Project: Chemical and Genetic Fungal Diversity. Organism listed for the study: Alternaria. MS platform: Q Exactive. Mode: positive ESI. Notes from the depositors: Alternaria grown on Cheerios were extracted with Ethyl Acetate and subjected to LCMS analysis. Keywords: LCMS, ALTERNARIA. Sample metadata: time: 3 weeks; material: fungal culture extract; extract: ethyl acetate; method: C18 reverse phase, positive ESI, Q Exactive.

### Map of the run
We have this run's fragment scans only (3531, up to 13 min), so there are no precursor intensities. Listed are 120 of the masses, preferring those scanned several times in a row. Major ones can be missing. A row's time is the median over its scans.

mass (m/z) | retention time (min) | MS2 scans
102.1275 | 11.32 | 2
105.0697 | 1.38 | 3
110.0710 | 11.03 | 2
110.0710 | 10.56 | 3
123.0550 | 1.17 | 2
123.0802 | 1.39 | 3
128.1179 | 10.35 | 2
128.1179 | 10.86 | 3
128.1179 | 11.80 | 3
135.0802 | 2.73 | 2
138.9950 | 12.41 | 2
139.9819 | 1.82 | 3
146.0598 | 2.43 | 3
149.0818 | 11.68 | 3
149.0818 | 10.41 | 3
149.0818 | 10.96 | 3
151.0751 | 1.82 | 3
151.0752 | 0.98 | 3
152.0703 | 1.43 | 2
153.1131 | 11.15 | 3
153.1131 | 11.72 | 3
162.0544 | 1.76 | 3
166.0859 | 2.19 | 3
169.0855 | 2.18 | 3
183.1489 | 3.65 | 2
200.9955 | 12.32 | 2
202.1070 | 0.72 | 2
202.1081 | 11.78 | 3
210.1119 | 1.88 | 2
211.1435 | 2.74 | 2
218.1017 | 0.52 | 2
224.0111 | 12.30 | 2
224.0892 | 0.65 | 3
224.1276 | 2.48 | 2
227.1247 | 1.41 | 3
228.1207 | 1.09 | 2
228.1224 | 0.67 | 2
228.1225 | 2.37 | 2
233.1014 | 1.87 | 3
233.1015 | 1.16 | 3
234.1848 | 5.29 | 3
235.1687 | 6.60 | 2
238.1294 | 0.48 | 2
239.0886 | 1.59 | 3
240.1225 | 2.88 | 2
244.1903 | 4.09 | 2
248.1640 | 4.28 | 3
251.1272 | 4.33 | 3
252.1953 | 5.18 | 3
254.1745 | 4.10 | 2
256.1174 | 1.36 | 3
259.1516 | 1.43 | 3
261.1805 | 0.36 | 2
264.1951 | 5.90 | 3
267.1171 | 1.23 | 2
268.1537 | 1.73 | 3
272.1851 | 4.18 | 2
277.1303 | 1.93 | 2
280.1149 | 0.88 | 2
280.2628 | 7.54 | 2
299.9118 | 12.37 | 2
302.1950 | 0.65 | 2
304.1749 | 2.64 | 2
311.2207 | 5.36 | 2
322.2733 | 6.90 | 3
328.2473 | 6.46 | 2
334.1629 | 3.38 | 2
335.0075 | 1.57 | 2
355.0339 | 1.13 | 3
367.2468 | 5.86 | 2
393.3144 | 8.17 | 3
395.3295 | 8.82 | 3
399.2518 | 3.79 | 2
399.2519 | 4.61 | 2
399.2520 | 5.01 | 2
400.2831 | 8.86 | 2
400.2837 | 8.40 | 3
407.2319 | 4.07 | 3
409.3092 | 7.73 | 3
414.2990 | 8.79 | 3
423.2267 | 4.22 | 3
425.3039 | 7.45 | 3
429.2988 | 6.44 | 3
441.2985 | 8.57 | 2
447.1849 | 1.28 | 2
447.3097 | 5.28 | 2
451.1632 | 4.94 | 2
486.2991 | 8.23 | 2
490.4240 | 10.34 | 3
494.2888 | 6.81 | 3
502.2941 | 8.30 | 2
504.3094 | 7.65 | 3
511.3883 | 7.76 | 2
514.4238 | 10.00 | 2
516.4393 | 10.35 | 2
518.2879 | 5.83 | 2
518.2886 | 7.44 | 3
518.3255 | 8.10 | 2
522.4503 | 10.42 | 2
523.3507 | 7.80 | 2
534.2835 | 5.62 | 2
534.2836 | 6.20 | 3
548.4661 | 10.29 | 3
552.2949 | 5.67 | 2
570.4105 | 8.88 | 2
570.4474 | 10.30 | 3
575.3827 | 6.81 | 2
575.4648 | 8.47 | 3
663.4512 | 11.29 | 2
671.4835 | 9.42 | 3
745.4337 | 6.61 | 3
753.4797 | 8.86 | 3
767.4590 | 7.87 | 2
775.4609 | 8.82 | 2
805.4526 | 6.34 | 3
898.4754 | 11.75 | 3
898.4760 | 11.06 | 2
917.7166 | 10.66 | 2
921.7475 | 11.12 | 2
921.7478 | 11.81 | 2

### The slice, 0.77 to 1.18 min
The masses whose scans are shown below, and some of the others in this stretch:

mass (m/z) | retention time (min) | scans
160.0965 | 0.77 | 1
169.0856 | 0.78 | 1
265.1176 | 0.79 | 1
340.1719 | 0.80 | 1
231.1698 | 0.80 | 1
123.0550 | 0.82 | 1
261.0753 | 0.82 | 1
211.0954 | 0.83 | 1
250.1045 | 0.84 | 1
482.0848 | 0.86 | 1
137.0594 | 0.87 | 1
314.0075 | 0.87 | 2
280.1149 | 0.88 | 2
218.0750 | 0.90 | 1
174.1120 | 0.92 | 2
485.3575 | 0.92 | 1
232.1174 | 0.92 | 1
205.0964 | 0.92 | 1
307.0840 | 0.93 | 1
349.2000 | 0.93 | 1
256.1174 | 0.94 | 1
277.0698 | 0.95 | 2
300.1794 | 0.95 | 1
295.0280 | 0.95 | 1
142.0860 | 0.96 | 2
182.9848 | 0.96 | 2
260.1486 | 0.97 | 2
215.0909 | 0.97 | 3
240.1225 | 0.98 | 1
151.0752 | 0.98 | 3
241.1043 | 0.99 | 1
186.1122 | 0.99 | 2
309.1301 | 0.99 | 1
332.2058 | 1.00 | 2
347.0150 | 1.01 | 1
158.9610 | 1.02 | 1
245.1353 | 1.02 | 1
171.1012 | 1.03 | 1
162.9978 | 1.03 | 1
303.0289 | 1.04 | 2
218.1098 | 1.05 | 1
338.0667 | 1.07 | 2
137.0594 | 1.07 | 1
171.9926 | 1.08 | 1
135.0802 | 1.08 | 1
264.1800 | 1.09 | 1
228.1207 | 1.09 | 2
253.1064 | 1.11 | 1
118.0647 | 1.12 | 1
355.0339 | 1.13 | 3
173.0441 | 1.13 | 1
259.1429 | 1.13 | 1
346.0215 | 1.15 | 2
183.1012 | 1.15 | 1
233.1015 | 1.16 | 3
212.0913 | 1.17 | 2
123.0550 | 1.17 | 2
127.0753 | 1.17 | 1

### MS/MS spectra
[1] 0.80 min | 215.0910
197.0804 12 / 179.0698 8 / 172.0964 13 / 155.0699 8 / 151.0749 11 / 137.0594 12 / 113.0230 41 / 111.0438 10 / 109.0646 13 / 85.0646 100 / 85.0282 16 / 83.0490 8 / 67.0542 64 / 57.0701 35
Likely formula C10H14O5 ([M+H]+, ion C10H15O5+). (p = 0.82).
Candidates for C10H14O5 [M+H]+, with the chance of each:
Decarestrictine B, CC1CC2OC2C(O)CC(=O)CC(=O)O1: 20%
none of these: 80%
Peak assignments:
197.0804 C10H13O4+
179.0698 C10H11O3+
155.0699 C8H11O3+
151.0749 C9H11O2+
137.0594 C8H9O2+
113.0230 C5H5O3+
111.0438 C6H7O2+
109.0646 C7H9O+
85.0646 C5H9O+
85.0282 C4H5O2+
83.0490 C5H7O+
67.0542 C5H7+
57.0701 C4H9+

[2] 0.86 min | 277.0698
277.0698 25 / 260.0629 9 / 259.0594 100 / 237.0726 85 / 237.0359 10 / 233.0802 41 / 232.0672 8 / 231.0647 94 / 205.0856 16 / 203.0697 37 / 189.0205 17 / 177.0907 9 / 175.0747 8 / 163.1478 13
Likely formula C14H12O6 ([M+H]+, ion C14H13O6+). (p = 0.91).
Peak assignments:
277.0698 precursor
259.0594 C14H11O5+
233.0802 C13H13O4+
231.0647 C13H11O4+
205.0856 C12H13O3+
203.0697 C12H11O3+
177.0907 C11H13O2+
175.0747 C11H11O2+

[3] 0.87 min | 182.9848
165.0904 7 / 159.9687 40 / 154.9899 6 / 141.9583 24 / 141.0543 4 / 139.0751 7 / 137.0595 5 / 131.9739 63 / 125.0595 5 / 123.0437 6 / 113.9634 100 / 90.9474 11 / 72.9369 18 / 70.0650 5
Probably not a sample metabolite as such: iron adduct ion, FeC5H7N2O2+. A better scan would help confirm this. (p = 0.92)

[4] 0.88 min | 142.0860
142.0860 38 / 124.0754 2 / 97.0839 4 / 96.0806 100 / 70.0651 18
Likely formula C7H11NO2 ([M+H]+, ion C7H12NO2+). (p = 0.81).
Peak assignments:
142.0860 precursor
96.0806 C6H10N+
70.0651 C4H8N+

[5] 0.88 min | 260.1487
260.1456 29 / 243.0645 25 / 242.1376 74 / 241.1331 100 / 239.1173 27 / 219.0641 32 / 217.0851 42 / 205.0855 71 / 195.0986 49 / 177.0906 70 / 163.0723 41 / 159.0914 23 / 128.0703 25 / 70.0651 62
Ion formula probably C12H22NO5+. Another ion of the same compound would help confirm this.

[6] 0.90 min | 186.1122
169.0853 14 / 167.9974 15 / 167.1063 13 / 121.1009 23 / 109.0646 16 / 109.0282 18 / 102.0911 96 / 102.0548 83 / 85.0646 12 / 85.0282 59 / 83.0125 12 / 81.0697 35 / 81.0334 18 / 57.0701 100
Composition C9H16NO3+; not identified further. (p = 0.99).
Peak assignments:
169.0853 C9H13O3+
109.0646 C7H9O+
109.0282 C6H5O2+
102.0911 C5H12NO+
102.0548 C4H8NO2+
85.0646 C5H9O+
85.0282 C4H5O2+
83.0125 C4H3O2+
81.0697 C6H9+
81.0334 C5H5O+
57.0701 C4H9+

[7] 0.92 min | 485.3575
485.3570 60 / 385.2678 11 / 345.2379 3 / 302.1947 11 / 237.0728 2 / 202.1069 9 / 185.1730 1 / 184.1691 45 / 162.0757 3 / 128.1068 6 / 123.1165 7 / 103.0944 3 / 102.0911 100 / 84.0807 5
Likely formula C26H48N2O6 ([M+H]+, ion C26H49N2O6+). (p = 0.98).
Candidates for C26H48N2O6 [M+H]+, with the chance of each:
CC1(C)CC(OC(=O)CCC(=O)OC2CC(C)(C)N(CCO)C(C)(C)C2)CC(C)(C)N1CCO: 49%
CCON1C(C)(C)CC(OC(=O)CCC(=O)OC2CC(C)(C)N(OCC)C(C)(C)C2)CC1(C)C: 5%
none of these: 46%
Peak assignments:
485.3570 precursor
385.2678 C20H37N2O5+
302.1947 C15H28NO5+
202.1069 C9H16NO4+
184.1691 C11H22NO+
128.1068 C7H14NO+
123.1165 C9H15+
102.0911 C5H12NO+
84.0807 C5H10N+

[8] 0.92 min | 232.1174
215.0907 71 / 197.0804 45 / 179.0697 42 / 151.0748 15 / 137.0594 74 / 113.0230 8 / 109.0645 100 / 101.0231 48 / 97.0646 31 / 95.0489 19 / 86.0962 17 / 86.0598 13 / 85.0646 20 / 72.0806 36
Composition C10H18NO5+; not identified further. (p = 1.00).
Peak assignments:
215.0907 C10H15O5+
197.0804 C10H13O4+
179.0697 C10H11O3+
151.0748 C9H11O2+
137.0594 C8H9O2+
113.0230 C5H5O3+
109.0645 C7H9O+
101.0231 C4H5O3+
97.0646 C6H9O+
95.0489 C6H7O+
85.0646 C5H9O+

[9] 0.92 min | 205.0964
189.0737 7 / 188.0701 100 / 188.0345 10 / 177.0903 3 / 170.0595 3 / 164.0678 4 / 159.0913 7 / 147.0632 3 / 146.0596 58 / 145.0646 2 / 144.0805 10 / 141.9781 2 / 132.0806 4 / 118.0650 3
C11H12N2O2, seen as [M+H]+. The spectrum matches Tryptophan, NC(Cc1c[nH]c2ccccc12)C(=O)O (MSI level 2). Ambiguous: O=C(O)CNCc1c[nH]c2ccccc12 fits too. (Organoheterocyclic compounds > Indoles and derivatives).
Peak assignments:
188.0701 C11H10NO2+
170.0595 C11H8NO+
159.0913 C10H11N2+
146.0596 C9H8NO+
144.0805 C10H10N+
132.0806 C9H10N+
118.0650 C8H8N+

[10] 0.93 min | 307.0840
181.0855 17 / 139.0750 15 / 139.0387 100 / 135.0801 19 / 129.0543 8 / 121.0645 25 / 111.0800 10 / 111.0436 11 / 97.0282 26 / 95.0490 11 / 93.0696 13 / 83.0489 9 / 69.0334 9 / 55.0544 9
Formula only (level 4): C12H18O7S, [M+H]+.
Peak assignments:
181.0855 C10H13O3+
139.0750 C8H11O2+
139.0387 C7H7O3+
135.0801 C9H11O+
129.0543 C6H9O3+
121.0645 C8H9O+
111.0800 C7H11O+
111.0436 C6H7O2+
97.0282 C5H5O2+
95.0490 C6H7O+
93.0696 C7H9+
83.0489 C5H7O+
69.0334 C4H5O+
55.0544 C4H7+

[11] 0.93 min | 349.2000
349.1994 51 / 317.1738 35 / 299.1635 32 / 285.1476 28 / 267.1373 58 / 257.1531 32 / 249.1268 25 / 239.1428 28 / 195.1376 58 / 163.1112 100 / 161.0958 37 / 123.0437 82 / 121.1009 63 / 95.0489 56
Composition C20H29O5+; not identified further. (p = 0.99).
Peak assignments:
349.1994 precursor
317.1738 C19H25O4+
299.1635 C19H23O3+
285.1476 C18H21O3+
267.1373 C18H19O2+
257.1531 C17H21O2+
249.1268 C18H17O+
239.1428 C17H19O+
195.1376 C12H19O2+
163.1112 C11H15O+
161.0958 C11H13O+
123.0437 C7H7O2+
121.1009 C9H13+
95.0489 C6H7O+

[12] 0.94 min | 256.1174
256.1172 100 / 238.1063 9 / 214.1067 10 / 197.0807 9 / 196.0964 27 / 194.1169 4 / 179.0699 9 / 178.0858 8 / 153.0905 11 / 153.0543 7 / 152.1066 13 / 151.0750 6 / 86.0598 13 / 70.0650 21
Composition C12H18NO5+; not identified further. (p = 0.99).
Peak assignments:
256.1172 precursor
238.1063 C12H16NO4+
214.1067 C10H16NO4+
197.0807 C10H13O4+
196.0964 C10H14NO3+
194.1169 C11H16NO2+
179.0699 C10H11O3+
178.0858 C10H12NO2+
153.0905 C9H13O2+
153.0543 C8H9O3+
152.1066 C9H14NO+
151.0750 C9H11O2+
86.0598 C4H8NO+
70.0650 C4H8N+

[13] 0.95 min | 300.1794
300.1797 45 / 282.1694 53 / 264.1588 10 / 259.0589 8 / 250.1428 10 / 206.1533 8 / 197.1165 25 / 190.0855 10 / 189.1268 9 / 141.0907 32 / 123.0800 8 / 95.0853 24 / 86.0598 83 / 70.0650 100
Composition C15H26NO5+; not identified further. (p = 0.99).
Peak assignments:
300.1797 precursor
282.1694 C15H24NO4+
264.1588 C15H22NO3+
250.1428 C14H20NO3+
206.1533 C13H20NO+
197.1165 C11H17O3+
189.1268 C13H17O+
141.0907 C8H13O2+
123.0800 C8H11O+
95.0853 C7H11+
86.0598 C4H8NO+
70.0650 C4H8N+

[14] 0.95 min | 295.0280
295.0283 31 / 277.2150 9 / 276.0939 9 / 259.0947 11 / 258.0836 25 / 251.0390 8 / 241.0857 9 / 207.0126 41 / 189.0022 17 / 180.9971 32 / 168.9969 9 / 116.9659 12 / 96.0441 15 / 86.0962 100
Fragments with one fitting formula: 86.0962 C5H12N+. Commonly read as 86.0962 (leucine or isoleucine immonium), though other structures fit. No formula scored well. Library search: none.

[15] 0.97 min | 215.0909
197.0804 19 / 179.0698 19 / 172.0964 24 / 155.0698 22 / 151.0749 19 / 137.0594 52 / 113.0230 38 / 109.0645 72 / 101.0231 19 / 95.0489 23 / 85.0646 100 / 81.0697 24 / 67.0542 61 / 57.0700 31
Composition C10H15O5+; not identified further. (p = 1.00).
Peak assignments:
197.0804 C10H13O4+
179.0698 C10H11O3+
155.0698 C8H11O3+
151.0749 C9H11O2+
137.0594 C8H9O2+
113.0230 C5H5O3+
109.0645 C7H9O+
101.0231 C4H5O3+
95.0489 C6H7O+
85.0646 C5H9O+
81.0697 C6H9+
67.0542 C5H7+
57.0700 C4H9+

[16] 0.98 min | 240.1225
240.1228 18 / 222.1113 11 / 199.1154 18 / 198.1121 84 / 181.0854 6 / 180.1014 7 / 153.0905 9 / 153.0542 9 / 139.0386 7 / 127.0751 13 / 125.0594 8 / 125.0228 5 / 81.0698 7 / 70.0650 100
Likely formula C12H17NO4 ([M+H]+, ion C12H18NO4+). (p = 0.92).
Peak assignments:
240.1228 precursor
222.1113 C12H16NO3+
198.1121 C10H16NO3+
181.0854 C10H13O3+
180.1014 C10H14NO2+
153.0905 C9H13O2+
153.0542 C8H9O3+
139.0386 C7H7O3+
127.0751 C7H11O2+
125.0594 C7H9O2+
125.0228 C6H5O3+
81.0698 C6H9+
70.0650 C4H8N+

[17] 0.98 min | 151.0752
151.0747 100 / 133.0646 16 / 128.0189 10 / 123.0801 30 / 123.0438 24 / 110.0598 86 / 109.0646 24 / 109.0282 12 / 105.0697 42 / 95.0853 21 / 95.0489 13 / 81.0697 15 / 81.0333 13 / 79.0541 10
Composition C9H11O2+; not identified further. Possibly formed in the source. (p = 0.94).
Peak assignments:
151.0747 precursor
133.0646 C9H9O+
123.0801 C8H11O+
123.0438 C7H7O2+
109.0646 C7H9O+
109.0282 C6H5O2+
105.0697 C8H9+
95.0853 C7H11+
95.0489 C6H7O+
81.0697 C6H9+
81.0333 C5H5O+
79.0541 C6H7+

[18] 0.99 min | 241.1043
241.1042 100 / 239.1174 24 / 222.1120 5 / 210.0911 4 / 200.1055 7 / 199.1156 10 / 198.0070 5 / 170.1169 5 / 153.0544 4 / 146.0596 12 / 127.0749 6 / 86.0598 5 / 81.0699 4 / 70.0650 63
Fragments with one fitting formula: 127.0749 C7H11O2+, 86.0598 C4H8NO+, 81.0699 C6H9+, 70.0650 C4H8N+. Commonly read as 70.0650 (proline immonium), though other structures fit. No formula scored well. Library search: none.

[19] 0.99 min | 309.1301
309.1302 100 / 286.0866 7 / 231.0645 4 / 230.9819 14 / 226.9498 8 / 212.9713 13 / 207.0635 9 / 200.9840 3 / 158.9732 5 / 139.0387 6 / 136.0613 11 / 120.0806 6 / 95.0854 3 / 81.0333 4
Fragments with one fitting formula: 139.0387 C7H7O3+, 136.0613 C5H6N5+, 120.0806 C8H10N+, 95.0854 C7H11+, 81.0333 C5H5O+. Commonly read as 136.0613 (protonated adenine), 120.0806 (phenylalanine immonium), though other structures fit. No formula scored well. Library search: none.

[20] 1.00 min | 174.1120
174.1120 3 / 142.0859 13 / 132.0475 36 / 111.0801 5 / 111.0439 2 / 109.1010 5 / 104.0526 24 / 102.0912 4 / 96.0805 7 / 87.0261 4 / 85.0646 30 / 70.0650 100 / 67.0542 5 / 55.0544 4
Likely formula C8H15NO3 ([M+H]+, ion C8H16NO3+). (p = 0.80).
Peak assignments:
174.1120 precursor
142.0859 C7H12NO2+
111.0801 C7H11O+
102.0912 C5H12NO+
96.0805 C6H10N+
85.0646 C5H9O+
70.0650 C4H8N+
67.0542 C5H7+

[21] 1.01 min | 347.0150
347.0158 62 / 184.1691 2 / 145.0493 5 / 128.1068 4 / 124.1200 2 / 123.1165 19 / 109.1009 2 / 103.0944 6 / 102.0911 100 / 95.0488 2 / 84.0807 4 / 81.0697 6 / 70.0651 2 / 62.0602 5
Fragments with one fitting formula: 123.1165 C9H15+, 102.0911 C5H12NO+, 81.0697 C6H9+, 62.0602 C2H8NO+. No formula scored well. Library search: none.

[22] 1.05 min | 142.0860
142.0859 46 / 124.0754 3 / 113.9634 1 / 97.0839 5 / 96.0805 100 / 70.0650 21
Likely formula C7H11NO2 ([M+H]+, ion C7H12NO2+). (p = 0.81).
Peak assignments:
142.0859 precursor
96.0805 C6H10N+
70.0650 C4H8N+

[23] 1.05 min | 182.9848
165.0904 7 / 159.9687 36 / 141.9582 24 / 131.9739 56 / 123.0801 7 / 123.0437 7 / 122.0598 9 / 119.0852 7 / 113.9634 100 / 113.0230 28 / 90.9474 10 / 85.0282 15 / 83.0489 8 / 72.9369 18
Probably not a sample metabolite as such: iron adduct ion, FeC5H7N2O2+. A better scan would help confirm this. (p = 0.92)

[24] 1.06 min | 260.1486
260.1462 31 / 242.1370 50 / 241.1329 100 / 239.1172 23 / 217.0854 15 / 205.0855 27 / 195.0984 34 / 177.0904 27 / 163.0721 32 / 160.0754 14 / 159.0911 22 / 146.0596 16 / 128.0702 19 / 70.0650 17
Ion formula probably C12H22NO5+. Another ion of the same compound would help confirm this.

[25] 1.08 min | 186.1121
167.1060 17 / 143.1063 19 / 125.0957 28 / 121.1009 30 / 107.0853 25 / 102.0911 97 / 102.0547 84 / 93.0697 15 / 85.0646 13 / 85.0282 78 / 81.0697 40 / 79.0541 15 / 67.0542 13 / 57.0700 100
Likely formula C9H15NO3 ([M+H]+, ion C9H16NO3+). (p = 0.80).
Candidates for C9H15NO3 [M+H]+, with the chance of each:
CC(=O)CC(=O)NC(=O)CC(C)C (in silico): 7%
2-methyl-N-(3-oxobutanoyl)butanamide, CCC(C)C(=O)NC(=O)CC(C)=O: 6%
N-(3-oxobutanoyl)pentanamide, CCCCC(=O)NC(=O)CC(C)=O: 4%
none of these: 83%
Peak assignments:
143.1063 C8H15O2+
125.0957 C8H13O+
107.0853 C8H11+
102.0911 C5H12NO+
102.0547 C4H8NO2+
93.0697 C7H9+
85.0646 C5H9O+
85.0282 C4H5O2+
81.0697 C6H9+
79.0541 C6H7+
67.0542 C5H7+
57.0700 C4H9+

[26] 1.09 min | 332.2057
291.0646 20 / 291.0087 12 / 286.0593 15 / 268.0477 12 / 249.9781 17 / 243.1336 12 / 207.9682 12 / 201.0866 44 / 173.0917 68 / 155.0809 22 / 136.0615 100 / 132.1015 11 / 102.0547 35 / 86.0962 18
Ion formula probably C16H30NO6+. A better scan would help confirm this. Much of the strong signal is not assigned to this ion.

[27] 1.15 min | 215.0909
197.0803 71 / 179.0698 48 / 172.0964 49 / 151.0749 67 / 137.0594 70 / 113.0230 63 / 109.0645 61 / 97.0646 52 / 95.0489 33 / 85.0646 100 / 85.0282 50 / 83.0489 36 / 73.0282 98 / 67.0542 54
Composition C10H15O5+; not identified further. (p = 0.99).
Peak assignments:
197.0803 C10H13O4+
179.0698 C10H11O3+
151.0749 C9H11O2+
137.0594 C8H9O2+
113.0230 C5H5O3+
109.0645 C7H9O+
97.0646 C6H9O+
95.0489 C6H7O+
85.0646 C5H9O+
85.0282 C4H5O2+
83.0489 C5H7O+
73.0282 C3H5O2+
67.0542 C5H7+

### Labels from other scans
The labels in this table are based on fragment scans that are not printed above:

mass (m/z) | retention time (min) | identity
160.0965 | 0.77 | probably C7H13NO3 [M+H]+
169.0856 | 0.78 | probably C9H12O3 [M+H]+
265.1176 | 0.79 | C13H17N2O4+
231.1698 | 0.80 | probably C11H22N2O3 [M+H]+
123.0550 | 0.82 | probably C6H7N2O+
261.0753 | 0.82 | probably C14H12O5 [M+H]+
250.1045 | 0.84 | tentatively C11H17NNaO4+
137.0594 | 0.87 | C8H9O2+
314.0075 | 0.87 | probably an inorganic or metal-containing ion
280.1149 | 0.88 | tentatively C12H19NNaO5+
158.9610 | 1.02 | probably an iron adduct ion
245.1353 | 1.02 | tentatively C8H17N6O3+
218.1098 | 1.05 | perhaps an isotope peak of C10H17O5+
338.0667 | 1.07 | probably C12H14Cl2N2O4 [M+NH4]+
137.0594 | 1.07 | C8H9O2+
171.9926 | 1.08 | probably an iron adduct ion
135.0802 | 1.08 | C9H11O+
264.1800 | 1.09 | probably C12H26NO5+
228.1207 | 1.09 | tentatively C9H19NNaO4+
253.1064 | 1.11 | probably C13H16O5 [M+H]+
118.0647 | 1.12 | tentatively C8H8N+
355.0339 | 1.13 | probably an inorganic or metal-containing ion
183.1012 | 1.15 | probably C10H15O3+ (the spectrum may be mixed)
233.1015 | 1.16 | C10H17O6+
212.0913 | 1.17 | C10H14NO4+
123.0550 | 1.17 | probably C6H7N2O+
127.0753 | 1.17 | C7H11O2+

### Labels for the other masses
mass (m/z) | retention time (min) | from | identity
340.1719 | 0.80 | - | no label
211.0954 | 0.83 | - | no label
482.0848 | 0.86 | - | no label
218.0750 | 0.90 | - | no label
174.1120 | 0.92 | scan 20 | probably C8H15NO3 [M+H]+
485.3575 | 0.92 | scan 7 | probably C26H48N2O6 [M+H]+
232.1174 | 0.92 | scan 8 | C10H18NO5+
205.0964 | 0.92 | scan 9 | putatively Tryptophan or an isomer, C11H12N2O2 [M+H]+
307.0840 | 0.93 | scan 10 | probably C12H18O7S [M+H]+
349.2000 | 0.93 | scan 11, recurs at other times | C20H29O5+ (perhaps background, or a peak's tail)
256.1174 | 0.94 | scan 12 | C12H18NO5+
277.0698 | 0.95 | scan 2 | probably C14H12O6 [M+H]+
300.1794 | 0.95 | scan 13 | C15H26NO5+
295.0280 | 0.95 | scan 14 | no label
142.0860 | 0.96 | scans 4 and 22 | probably C7H11NO2 [M+H]+
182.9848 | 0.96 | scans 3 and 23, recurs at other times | probably an iron adduct ion (perhaps background, or a peak's tail)
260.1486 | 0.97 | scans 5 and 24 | tentatively C12H22NO5+
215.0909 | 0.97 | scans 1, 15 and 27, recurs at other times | probably C10H14O5 [M+H]+ (perhaps background, or a peak's tail)
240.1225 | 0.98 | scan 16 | probably C12H17NO4 [M+H]+
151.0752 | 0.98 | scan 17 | C9H11O2+
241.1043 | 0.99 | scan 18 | no label
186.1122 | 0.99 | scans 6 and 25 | probably C9H15NO3 [M+H]+
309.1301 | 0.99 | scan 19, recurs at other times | no label (perhaps background, or a peak's tail)
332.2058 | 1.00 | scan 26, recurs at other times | tentatively C16H30NO6+ (the spectrum may be mixed) (perhaps background, or a peak's tail)
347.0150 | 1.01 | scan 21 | no label
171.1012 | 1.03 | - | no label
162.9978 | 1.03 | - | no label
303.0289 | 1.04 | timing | probably [M+H-H2O]+ of the molecule that gives 338.0667 (C12H14Cl2N2O4)
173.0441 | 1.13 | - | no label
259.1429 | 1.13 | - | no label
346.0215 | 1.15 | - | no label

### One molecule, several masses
- At 1.07 min, 2 masses probably come from one molecule, C12H14Cl2N2O4: 338.0667 [M+NH4]+ and 303.0289 [M+H-H2O]+.